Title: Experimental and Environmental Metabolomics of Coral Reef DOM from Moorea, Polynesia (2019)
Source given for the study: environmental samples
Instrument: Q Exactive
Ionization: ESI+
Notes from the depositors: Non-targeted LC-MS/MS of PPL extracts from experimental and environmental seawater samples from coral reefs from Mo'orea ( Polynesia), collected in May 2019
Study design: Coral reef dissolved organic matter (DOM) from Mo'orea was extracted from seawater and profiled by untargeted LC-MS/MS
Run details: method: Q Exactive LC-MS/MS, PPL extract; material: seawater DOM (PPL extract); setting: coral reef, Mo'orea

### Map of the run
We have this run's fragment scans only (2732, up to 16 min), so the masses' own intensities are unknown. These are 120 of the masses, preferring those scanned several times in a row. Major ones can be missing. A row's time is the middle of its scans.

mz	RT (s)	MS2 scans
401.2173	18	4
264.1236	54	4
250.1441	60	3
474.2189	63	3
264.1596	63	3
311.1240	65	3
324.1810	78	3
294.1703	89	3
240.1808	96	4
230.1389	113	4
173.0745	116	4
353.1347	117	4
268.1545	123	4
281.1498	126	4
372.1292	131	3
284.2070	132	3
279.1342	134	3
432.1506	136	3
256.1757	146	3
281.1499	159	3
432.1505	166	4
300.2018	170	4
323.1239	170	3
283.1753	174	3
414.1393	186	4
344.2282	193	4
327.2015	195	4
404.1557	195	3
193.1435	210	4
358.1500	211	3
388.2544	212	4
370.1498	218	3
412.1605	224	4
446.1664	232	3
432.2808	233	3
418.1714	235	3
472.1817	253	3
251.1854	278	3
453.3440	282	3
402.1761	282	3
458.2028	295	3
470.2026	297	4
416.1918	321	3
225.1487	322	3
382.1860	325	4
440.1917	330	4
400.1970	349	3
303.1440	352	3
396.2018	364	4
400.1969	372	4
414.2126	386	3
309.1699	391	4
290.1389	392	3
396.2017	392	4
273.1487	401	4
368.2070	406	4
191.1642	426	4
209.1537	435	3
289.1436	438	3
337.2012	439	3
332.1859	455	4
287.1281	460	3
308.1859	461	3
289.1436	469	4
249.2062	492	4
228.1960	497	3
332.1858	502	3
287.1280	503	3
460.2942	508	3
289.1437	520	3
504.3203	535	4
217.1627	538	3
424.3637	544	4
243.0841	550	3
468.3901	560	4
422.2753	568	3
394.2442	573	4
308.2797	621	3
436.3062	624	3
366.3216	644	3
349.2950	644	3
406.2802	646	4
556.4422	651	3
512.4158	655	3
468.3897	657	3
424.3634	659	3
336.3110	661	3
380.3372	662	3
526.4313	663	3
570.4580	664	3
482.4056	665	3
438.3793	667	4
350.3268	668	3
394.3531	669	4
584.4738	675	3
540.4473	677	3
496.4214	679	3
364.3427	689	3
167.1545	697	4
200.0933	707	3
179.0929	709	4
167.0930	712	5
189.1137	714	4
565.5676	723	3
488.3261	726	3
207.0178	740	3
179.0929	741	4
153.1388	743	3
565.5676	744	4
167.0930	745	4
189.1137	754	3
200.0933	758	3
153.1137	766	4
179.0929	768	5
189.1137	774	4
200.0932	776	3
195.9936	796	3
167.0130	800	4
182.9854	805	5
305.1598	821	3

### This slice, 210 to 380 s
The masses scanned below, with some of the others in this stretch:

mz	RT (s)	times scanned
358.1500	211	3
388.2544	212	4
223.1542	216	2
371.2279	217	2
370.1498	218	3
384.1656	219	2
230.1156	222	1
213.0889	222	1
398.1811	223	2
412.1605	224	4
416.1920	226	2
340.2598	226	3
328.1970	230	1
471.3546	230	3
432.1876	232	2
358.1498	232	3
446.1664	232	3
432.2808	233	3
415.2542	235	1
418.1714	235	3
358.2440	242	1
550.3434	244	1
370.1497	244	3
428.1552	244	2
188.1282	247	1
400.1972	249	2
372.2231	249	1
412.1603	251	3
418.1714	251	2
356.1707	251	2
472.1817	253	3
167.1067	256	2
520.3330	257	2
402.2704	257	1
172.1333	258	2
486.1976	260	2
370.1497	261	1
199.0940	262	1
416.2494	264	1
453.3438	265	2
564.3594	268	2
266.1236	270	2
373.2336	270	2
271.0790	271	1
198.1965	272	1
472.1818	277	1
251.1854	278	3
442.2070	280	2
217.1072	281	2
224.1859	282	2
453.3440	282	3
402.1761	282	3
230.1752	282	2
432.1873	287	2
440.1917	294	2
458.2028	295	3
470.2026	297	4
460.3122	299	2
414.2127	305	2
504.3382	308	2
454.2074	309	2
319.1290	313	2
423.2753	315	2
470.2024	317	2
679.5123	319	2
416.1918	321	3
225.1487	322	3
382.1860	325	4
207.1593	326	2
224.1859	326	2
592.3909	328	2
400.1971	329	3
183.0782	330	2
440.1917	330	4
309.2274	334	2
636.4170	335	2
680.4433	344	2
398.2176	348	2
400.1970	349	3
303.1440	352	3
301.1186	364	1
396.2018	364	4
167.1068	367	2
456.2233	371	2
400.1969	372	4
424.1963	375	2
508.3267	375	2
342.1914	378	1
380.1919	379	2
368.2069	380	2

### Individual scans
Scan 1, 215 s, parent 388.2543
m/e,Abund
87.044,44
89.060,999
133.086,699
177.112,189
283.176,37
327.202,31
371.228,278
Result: Octaethylene glycol, OCCOCCOCCOCCOCCOCCOCCOCCO; C16H34O9, [M+NH4]+. No standard was run. Estimated probability 0.91.
Structure candidates for C16H34O9 [M+NH4]+, most likely first: 0.91 Octaethylene glycol, OCCOCCOCCOCCOCCOCCOCCOCCO; 0.09 none of these

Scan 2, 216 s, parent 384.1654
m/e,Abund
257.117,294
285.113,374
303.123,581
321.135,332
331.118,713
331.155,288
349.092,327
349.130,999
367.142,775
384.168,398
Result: Assigned ions: 331.118 C18H19O6+, 303.123 C17H19O5+, 285.113 C17H17O4+, 257.117 C16H17O3+. Likely formula C18H22O8 ([M+NH4]+, ion C18H26NO8+). Estimated probability 0.98.

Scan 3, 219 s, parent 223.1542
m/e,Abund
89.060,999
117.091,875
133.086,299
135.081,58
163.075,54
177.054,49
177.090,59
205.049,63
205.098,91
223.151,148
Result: [M+H]+ of C10H22O5; best candidate, uncertain: 3,6,9,12-Tetraoxatetradecan-1-ol, CCOCCOCCOCCOCCO. Estimated probability 0.58.
Structure candidates for C10H22O5 [M+H]+, most likely first: 0.58 3,6,9,12-Tetraoxatetradecan-1-ol, CCOCCOCCOCCOCCO; 0.42 none of these

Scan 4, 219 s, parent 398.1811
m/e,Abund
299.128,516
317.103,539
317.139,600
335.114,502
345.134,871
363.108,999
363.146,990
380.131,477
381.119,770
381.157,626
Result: Likely formula C19H24O8 ([M+NH4]+, ion C19H28NO8+). Estimated probability 0.98.

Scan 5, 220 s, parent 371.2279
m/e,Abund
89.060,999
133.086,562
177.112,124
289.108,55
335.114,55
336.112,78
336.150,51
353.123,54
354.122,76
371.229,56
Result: Elutes with scan 1, and the two masses fit one molecule, C16H34O9, as [M+NH4]+ there and [M+H]+ here. [M+H]+ of C16H34O9; best candidate, uncertain: Octaethylene glycol, OCCOCCOCCOCCOCCOCCOCCOCCO. Estimated probability 0.65.
Structure candidates for C16H34O9 [M+H]+, most likely first: 0.65 Octaethylene glycol, OCCOCCOCCOCCOCCOCCOCCOCCO; 0.35 none of these

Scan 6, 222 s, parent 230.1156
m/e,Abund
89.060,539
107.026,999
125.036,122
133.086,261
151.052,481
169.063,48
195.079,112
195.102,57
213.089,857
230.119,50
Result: Losses from the precursor: NH3 to 213.089, H2O + NH3 to 195.079. [M+NH4]+ of C8H17ClO4, probably 2-[2-[2-(2-chloroethoxy)ethoxy]ethoxy]ethanol, OCCOCCOCCOCCCl. Estimated probability 0.72.
Structure candidates for C8H17ClO4 [M+NH4]+, most likely first: 0.72 2-[2-[2-(2-chloroethoxy)ethoxy]ethoxy]ethanol, OCCOCCOCCOCCCl; 0.28 none of these

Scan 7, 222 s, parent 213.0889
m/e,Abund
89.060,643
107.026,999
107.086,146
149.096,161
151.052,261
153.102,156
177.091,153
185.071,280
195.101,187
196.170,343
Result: Appears at about the same time as scan 6, and together they fit one molecule, C8H17ClO4, as [M+NH4]+ there and [M+H]+ here. Fragments: 151.052 C6H12ClO2+, 107.086 C8H11+, 107.026 C4H8ClO+, 89.060 C4H9O2+. [M+H]+ of C8H17ClO4; best candidate, uncertain: 2-[2-[2-(2-chloroethoxy)ethoxy]ethoxy]ethanol, OCCOCCOCCOCCCl. Estimated probability 0.53.
Structure candidates for C8H17ClO4 [M+H]+, most likely first: 0.53 2-[2-[2-(2-chloroethoxy)ethoxy]ethoxy]ethanol, OCCOCCOCCOCCCl; 0.47 none of these

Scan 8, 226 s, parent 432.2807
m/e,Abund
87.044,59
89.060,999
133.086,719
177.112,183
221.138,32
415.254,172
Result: Losses from the precursor: NH3 to 415.254. [M+NH4]+ of C18H38O10, probably Nonaethylene glycol, OCCOCCOCCOCCOCCOCCOCCOCCOCCO. Estimated probability 0.88.
Structure candidates for C18H38O10 [M+NH4]+, most likely first: 0.88 Nonaethylene glycol, OCCOCCOCCOCCOCCOCCOCCOCCOCCO; 0.12 none of these

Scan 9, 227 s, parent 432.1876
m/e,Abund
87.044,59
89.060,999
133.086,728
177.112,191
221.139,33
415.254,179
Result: Ion formula probably C19H30NO10+. Estimated probability 0.81.

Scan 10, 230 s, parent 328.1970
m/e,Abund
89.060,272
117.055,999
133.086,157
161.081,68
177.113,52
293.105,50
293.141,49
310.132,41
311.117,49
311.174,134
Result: Tentatively COC(=O)COCCOCCOCCOCCOCCO or a related isomer (C13H26O8, [M+NH4]+). Estimated probability 0.52.
Structure candidates for C13H26O8 [M+NH4]+, most likely first: 0.24 COC(=O)COCCOCCOCCOCCOCCO; 0.76 none of these

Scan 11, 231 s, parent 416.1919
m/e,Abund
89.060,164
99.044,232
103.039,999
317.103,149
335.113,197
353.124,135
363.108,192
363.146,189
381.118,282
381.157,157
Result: Ion formula probably C19H30NO9+. Estimated probability 0.62.

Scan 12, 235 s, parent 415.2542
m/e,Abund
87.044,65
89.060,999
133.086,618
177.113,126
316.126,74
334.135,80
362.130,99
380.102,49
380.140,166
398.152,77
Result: Comes out with scan 8, and the two masses fit one molecule, C18H38O10, as [M+NH4]+ there and [M+H]+ here. [M+H]+ of C18H38O10, probably Nonaethylene glycol, OCCOCCOCCOCCOCCOCCOCCOCCOCCO. This scan alone may not settle the call. Estimated probability 0.77.
Structure candidates for C18H38O10 [M+H]+, most likely first: 0.77 Nonaethylene glycol, OCCOCCOCCOCCOCCOCCOCCOCCOCCO; 0.23 none of these

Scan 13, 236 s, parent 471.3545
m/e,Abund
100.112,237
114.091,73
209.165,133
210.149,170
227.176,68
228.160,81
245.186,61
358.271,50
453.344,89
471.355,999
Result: Losses from the precursor: H2O to 453.344. Tentatively NCCCCCCNC(=O)CCCCC(=O)NCCCCCCNC(=O)CCCCC(=O)O or a related isomer (C24H46N4O5, [M+H]+). Estimated probability 0.52.
Structure candidates for C24H46N4O5 [M+H]+, most likely first: 0.39 NCCCCCCNC(=O)CCCCC(=O)NCCCCCCNC(=O)CCCCC(=O)O; 0.61 none of these

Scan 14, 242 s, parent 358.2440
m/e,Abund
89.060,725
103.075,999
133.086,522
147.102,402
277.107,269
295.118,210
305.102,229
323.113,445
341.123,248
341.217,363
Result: Losses from the precursor: NH3 to 341.217. Assigned product ions: 147.102 C7H15O3+, 133.086 C6H13O3+, 103.075 C5H11O2+, 89.060 C4H9O2+. Tentatively COCCOCCOCCOCCOCCOCCOCCO or a related isomer (C15H32O8, [M+NH4]+). Estimated probability 0.51.
Structure candidates for C15H32O8 [M+NH4]+, most likely first: 0.40 COCCOCCOCCOCCOCCOCCOCCO; 0.60 none of these

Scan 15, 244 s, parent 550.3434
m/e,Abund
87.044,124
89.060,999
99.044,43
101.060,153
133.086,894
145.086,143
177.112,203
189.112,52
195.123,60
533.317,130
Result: Losses from the precursor: NH3 to 533.317. Tentatively OCCOCCOCCOCC(COCCOCCO)(COCCOCCO)COCCOCCO or a related isomer (C23H48O13, [M+NH4]+). Estimated probability 0.51.

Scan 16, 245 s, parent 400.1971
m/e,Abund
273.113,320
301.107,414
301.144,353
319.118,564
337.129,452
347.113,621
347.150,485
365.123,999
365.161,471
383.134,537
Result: Likely formula C19H26O8 ([M+NH4]+, ion C19H30NO8+). Estimated probability 0.95.

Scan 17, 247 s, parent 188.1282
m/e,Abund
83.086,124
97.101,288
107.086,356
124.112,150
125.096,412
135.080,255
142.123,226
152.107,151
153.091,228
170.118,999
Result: Losses from the precursor: H2O to 170.118, H2O + NH3 to 153.091, 2 H2O to 152.107, CH2O2 to 142.123. Fragments: 170.118 C9H16NO2+, 125.096 C8H13O+, 107.086 C8H11+, 97.101 C7H13+. [M+H]+ of C9H17NO3; best candidate, uncertain: 9-amino-9-oxononanoic acid, NC(=O)CCCCCCCC(=O)O. Estimated probability 0.53. Likely class: Fatty Acyls.
Structure candidates for C9H17NO3 [M+H]+, most likely first: 0.53 9-amino-9-oxononanoic acid, NC(=O)CCCCCCCC(=O)O; 0.07 8-amino-7-oxononanoic acid, CC(N)C(=O)CCCCCC(=O)O; 0.05 8-amino-2-methyl-8-oxooctanoic acid, CC(CCCCCC(N)=O)C(=O)O; 0.35 none of these

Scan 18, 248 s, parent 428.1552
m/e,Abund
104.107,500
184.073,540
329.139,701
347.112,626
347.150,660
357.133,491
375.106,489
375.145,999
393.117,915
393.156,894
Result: Losses from the precursor: H2O + NH3 to 393.117. Low-mass fragments fit 104.107 C5H14NO+. Often a marker: 104.107 (choline); isomers are possible.

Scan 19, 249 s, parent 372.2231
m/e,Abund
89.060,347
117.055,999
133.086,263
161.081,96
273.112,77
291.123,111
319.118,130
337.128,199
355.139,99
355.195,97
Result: Tentatively COC(=O)COCCOCCOCCOCCOCCOCCO or a related isomer (C15H30O9, [M+NH4]+). Estimated probability 0.51.
Structure candidates for C15H30O9 [M+NH4]+, most likely first: 0.17 COC(=O)COCCOCCOCCOCCOCCOCCO; 0.04 O=C(O)CCOCCOCCOCCOCCOCCOCCO; 0.79 none of these

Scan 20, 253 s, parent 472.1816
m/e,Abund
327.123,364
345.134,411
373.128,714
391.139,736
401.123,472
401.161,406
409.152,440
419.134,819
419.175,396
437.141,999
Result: Fragments: 419.134 C21H23O9+, 391.139 C20H23O8+. Likely formula C21H26O11 ([M+NH4]+, ion C21H30NO11+). Estimated probability 0.96.

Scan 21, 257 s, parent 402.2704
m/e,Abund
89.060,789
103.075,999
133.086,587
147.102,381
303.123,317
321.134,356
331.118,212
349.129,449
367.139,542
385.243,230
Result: Tentatively COCCOCCOCCOCCOCCOCCOCCOCCO or a related isomer (C17H36O9, [M+NH4]+). Much of the strong signal is not assigned to this ion.

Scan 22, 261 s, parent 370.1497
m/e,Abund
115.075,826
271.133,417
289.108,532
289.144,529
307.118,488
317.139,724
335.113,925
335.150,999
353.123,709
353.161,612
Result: Losses from the precursor: NH3 to 353.123, H2O + NH3 to 335.113. Likely formula C17H20O8 ([M+NH4]+, ion C17H24NO8+). Estimated probability 0.87.

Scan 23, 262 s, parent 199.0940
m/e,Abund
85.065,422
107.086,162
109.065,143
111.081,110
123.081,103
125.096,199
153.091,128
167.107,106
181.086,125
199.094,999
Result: Low-mass fragments fit 85.065 C5H9O+. Candidate ion formulas, none certain: C8H16NaO4+, score 0.08.

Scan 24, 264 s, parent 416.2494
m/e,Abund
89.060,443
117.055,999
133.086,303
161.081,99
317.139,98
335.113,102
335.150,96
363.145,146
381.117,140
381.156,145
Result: Tentatively COC(=O)COCCOCCOCCOCCOCCOCCOCCO or a related isomer (C17H34O10, [M+NH4]+). Estimated probability 0.52.
Structure candidates for C17H34O10 [M+NH4]+, most likely first: 0.38 COC(=O)COCCOCCOCCOCCOCCOCCOCCO; 0.62 none of these

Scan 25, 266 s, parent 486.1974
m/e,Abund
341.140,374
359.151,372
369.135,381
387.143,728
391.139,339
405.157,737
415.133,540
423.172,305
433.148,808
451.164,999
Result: Composition C22H32NO11+; not identified further.

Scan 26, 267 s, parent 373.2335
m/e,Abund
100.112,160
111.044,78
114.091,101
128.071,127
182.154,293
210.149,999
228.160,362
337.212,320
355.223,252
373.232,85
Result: Losses from the precursor: H2O to 355.223, 2 H2O to 337.212. Assigned product ions: 355.223 C18H31N2O5+, 337.212 C18H29N2O4+, 228.160 C12H22NO3+, 210.149 C12H20NO2+, 182.154 C11H20NO+, 100.112 C6H14N+. [M+H]+ of C18H32N2O6, probably O=C(O)CCCCC(=O)NCCCCCCNC(=O)CCCCC(=O)O. Estimated probability 0.74.
Structure candidates for C18H32N2O6 [M+H]+, most likely first: 0.74 O=C(O)CCCCC(=O)NCCCCCCNC(=O)CCCCC(=O)O; 0.26 none of these

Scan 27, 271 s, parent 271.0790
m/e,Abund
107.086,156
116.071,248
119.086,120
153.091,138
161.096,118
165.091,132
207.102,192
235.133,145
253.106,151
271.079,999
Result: Composition C10H16NaO7+; not identified further. Another ion of the same compound would help confirm this.

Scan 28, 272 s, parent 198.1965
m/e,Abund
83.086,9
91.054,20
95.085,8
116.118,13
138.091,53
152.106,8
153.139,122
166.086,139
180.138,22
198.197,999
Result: Losses from the precursor: C2H7N to 153.139. Ion formula probably C11H24N3+. Another ion of the same compound would help confirm this.

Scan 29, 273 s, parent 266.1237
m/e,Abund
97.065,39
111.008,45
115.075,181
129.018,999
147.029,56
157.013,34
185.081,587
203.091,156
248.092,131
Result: [M+NH4]+ of C10H16O7; best candidate, uncertain: 2-(2-butoxy-2-oxoethyl)-2-hydroxybutanedioic acid, CCCCOC(=O)CC(O)(CC(=O)O)C(=O)O. Estimated probability 0.59.
Structure candidates for C10H16O7 [M+NH4]+, most likely first: 0.59 2-(2-butoxy-2-oxoethyl)-2-hydroxybutanedioic acid, CCCCOC(=O)CC(O)(CC(=O)O)C(=O)O; 0.41 none of these

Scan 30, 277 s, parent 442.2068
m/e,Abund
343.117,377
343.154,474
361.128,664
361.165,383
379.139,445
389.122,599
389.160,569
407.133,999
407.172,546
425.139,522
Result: Assigned ions: 389.160 C21H25O7+, 361.128 C19H21O7+, 343.154 C20H23O5+. Likely formula C21H28O9 ([M+NH4]+, ion C21H32NO9+). Estimated probability 0.92.

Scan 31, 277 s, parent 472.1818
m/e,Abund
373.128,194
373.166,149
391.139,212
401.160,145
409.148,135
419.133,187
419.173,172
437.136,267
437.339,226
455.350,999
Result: Likely formula C21H26O11 ([M+NH4]+, ion C21H30NO11+). Much of the strong signal is not assigned to this ion.

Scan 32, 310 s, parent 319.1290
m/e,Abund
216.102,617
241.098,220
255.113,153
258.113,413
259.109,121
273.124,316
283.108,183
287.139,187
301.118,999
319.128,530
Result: Composition C16H19N2O5+; not identified further. Estimated probability 0.98.

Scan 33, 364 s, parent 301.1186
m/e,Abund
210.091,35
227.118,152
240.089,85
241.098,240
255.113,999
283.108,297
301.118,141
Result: Composition C16H17N2O4+; not identified further. Estimated probability 1.00.

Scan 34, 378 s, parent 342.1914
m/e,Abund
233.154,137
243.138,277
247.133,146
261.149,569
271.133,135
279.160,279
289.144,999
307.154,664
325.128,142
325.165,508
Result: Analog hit: Isolactarorufin | CC1(C)CC2C(C1)C(C)(O)C13CC1(COC3=O)C2O | [M+NH4]+ | delta +58.0055 | +C2H2O2. So [M+NH4]+ of C17H24O6. The scaffold is a hypothesis.

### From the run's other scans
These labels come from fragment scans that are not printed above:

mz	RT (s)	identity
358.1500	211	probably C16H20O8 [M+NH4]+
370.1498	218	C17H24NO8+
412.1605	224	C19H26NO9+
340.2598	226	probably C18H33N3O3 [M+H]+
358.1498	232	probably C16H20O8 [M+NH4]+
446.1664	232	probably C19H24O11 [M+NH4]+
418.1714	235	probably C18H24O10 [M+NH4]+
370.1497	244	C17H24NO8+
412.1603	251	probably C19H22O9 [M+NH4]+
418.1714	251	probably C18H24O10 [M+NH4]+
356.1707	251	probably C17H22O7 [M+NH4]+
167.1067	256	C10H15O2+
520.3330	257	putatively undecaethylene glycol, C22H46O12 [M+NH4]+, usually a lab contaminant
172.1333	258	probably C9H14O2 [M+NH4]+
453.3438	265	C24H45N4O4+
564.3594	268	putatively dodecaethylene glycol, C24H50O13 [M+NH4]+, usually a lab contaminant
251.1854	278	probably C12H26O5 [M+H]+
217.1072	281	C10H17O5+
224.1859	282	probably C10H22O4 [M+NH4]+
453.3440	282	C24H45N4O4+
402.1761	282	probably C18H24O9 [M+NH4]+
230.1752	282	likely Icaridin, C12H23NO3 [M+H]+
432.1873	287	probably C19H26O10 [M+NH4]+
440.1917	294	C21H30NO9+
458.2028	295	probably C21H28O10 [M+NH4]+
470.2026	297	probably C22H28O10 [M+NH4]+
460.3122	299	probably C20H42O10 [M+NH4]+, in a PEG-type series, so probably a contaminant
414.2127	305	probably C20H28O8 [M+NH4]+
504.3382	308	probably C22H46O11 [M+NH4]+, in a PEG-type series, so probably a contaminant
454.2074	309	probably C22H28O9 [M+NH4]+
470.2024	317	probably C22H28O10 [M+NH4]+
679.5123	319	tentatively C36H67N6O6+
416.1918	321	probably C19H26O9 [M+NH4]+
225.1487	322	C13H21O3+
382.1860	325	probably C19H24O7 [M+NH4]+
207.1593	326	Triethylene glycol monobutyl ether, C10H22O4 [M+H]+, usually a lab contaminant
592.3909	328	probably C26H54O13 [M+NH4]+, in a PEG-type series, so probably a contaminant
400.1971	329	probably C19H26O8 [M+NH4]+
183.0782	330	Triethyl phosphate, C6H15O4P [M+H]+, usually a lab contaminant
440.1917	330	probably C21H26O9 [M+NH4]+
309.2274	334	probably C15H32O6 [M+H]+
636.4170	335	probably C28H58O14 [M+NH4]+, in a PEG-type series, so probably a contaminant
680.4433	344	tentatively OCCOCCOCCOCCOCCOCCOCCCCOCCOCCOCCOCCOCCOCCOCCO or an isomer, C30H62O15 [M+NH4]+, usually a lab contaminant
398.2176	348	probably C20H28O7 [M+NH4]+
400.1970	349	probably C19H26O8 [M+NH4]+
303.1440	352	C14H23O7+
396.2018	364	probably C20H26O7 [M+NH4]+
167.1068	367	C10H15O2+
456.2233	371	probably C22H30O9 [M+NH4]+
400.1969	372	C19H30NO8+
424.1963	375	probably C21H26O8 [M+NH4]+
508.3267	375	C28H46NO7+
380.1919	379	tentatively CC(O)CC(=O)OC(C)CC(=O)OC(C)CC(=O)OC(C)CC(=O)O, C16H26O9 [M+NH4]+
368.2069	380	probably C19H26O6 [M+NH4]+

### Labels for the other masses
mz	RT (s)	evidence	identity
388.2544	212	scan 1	Octaethylene glycol, C16H34O9 [M+NH4]+, usually a lab contaminant
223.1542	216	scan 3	tentatively 3,6,9,12-Tetraoxatetradecan-1-ol, C10H22O5 [M+H]+, usually a lab contaminant
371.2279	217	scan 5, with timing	probably [M+H]+ of the molecule that gives 388.2544 (Octaethylene glycol), usually a lab contaminant
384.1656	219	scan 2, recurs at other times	probably C18H22O8 [M+NH4]+ (perhaps background, or a peak's tail)
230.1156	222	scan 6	likely 2-[2-[2-(2-chloroethoxy)ethoxy]ethoxy]ethanol, C8H17ClO4 [M+NH4]+, usually a lab contaminant
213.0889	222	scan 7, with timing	probably [M+H]+ of the molecule that gives 230.1156 (C8H17ClO4), usually a lab contaminant
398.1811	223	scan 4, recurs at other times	probably C19H24O8 [M+NH4]+ (perhaps background, or a peak's tail)
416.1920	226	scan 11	tentatively C19H30NO9+
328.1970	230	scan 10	tentatively COC(=O)COCCOCCOCCOCCOCCO or an isomer, C13H26O8 [M+NH4]+, usually a lab contaminant
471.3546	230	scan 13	tentatively NCCCCCCNC(=O)CCCCC(=O)NCCCCCCNC(=O)CCCCC(=O)O or an isomer, C24H46N4O5 [M+H]+, usually a lab contaminant
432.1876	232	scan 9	tentatively C19H30NO10+
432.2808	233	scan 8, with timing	probably [M+NH4]+ of the molecule that gives 415.2542 (likely Nonaethylene glycol), usually a lab contaminant
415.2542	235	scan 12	likely Nonaethylene glycol, C18H38O10 [M+H]+, usually a lab contaminant
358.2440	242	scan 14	tentatively COCCOCCOCCOCCOCCOCCOCCO or an isomer, C15H32O8 [M+NH4]+, usually a lab contaminant
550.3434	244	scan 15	tentatively OCCOCCOCCOCC(COCCOCCO)(COCCOCCO)COCCOCCO or an isomer, C23H48O13 [M+NH4]+, usually a lab contaminant
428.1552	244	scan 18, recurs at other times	unknown (perhaps background, or a peak's tail)
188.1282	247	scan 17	tentatively 9-amino-9-oxononanoic acid, C9H17NO3 [M+H]+
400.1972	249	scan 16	probably C19H26O8 [M+NH4]+
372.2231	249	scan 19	tentatively COC(=O)COCCOCCOCCOCCOCCOCCO or an isomer, C15H30O9 [M+NH4]+, usually a lab contaminant
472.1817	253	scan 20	probably C21H26O11 [M+NH4]+
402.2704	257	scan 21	tentatively COCCOCCOCCOCCOCCOCCOCCOCCO or an isomer, C17H36O9 [M+NH4]+ (the spectrum may be mixed), usually a lab contaminant
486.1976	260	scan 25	probably C22H32NO11+
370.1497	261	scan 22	probably C17H20O8 [M+NH4]+
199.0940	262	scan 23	unknown
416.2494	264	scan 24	tentatively COC(=O)COCCOCCOCCOCCOCCOCCOCCO or an isomer, C17H34O10 [M+NH4]+, usually a lab contaminant
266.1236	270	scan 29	tentatively 2-(2-butoxy-2-oxoethyl)-2-hydroxybutanedioic acid, C10H16O7 [M+NH4]+
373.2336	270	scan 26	likely O=C(O)CCCCC(=O)NCCCCCCNC(=O)CCCCC(=O)O, C18H32N2O6 [M+H]+, usually a lab contaminant
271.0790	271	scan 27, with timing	probably [M+Na]+ of the molecule that gives 266.1236 (C10H16O7)
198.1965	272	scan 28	tentatively C11H24N3+
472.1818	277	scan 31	probably C21H26O11 [M+NH4]+ (the spectrum may be mixed)
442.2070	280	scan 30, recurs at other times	probably C21H28O9 [M+NH4]+ (perhaps background, or a peak's tail)
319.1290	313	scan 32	C16H19N2O5+
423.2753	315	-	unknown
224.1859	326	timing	probably [M+NH4]+ of the molecule that gives 207.1593 (Triethylene glycol monobutyl ether), usually a lab contaminant
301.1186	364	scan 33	C16H17N2O4+
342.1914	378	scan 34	probably C17H24O6 [M+NH4]+

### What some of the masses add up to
- At 212 s, 2 masses probably come from one molecule, Octaethylene glycol (C16H34O9), usually a lab contaminant: 388.2544 [M+NH4]+ and 371.2279 [M+H]+.
- At 222 s, 2 masses probably come from one molecule, likely 2-[2-[2-(2-chloroethoxy)ethoxy]ethoxy]ethanol (C8H17ClO4), usually a lab contaminant: 230.1156 [M+NH4]+ and 213.0889 [M+H]+.
- At 235 s, 2 masses probably come from one molecule, likely Nonaethylene glycol (C18H38O10), usually a lab contaminant: 415.2542 [M+H]+ and 432.2808 [M+NH4]+.
- At 270 s, 2 masses probably come from one molecule, tentatively 2-(2-butoxy-2-oxoethyl)-2-hydroxybutanedioic acid (C10H16O7): 266.1236 [M+NH4]+ and 271.0790 [M+Na]+.
- At 326 s, 2 masses probably come from one molecule, Triethylene glycol monobutyl ether (C10H22O4), usually a lab contaminant: 207.1593 [M+H]+ and 224.1859 [M+NH4]+.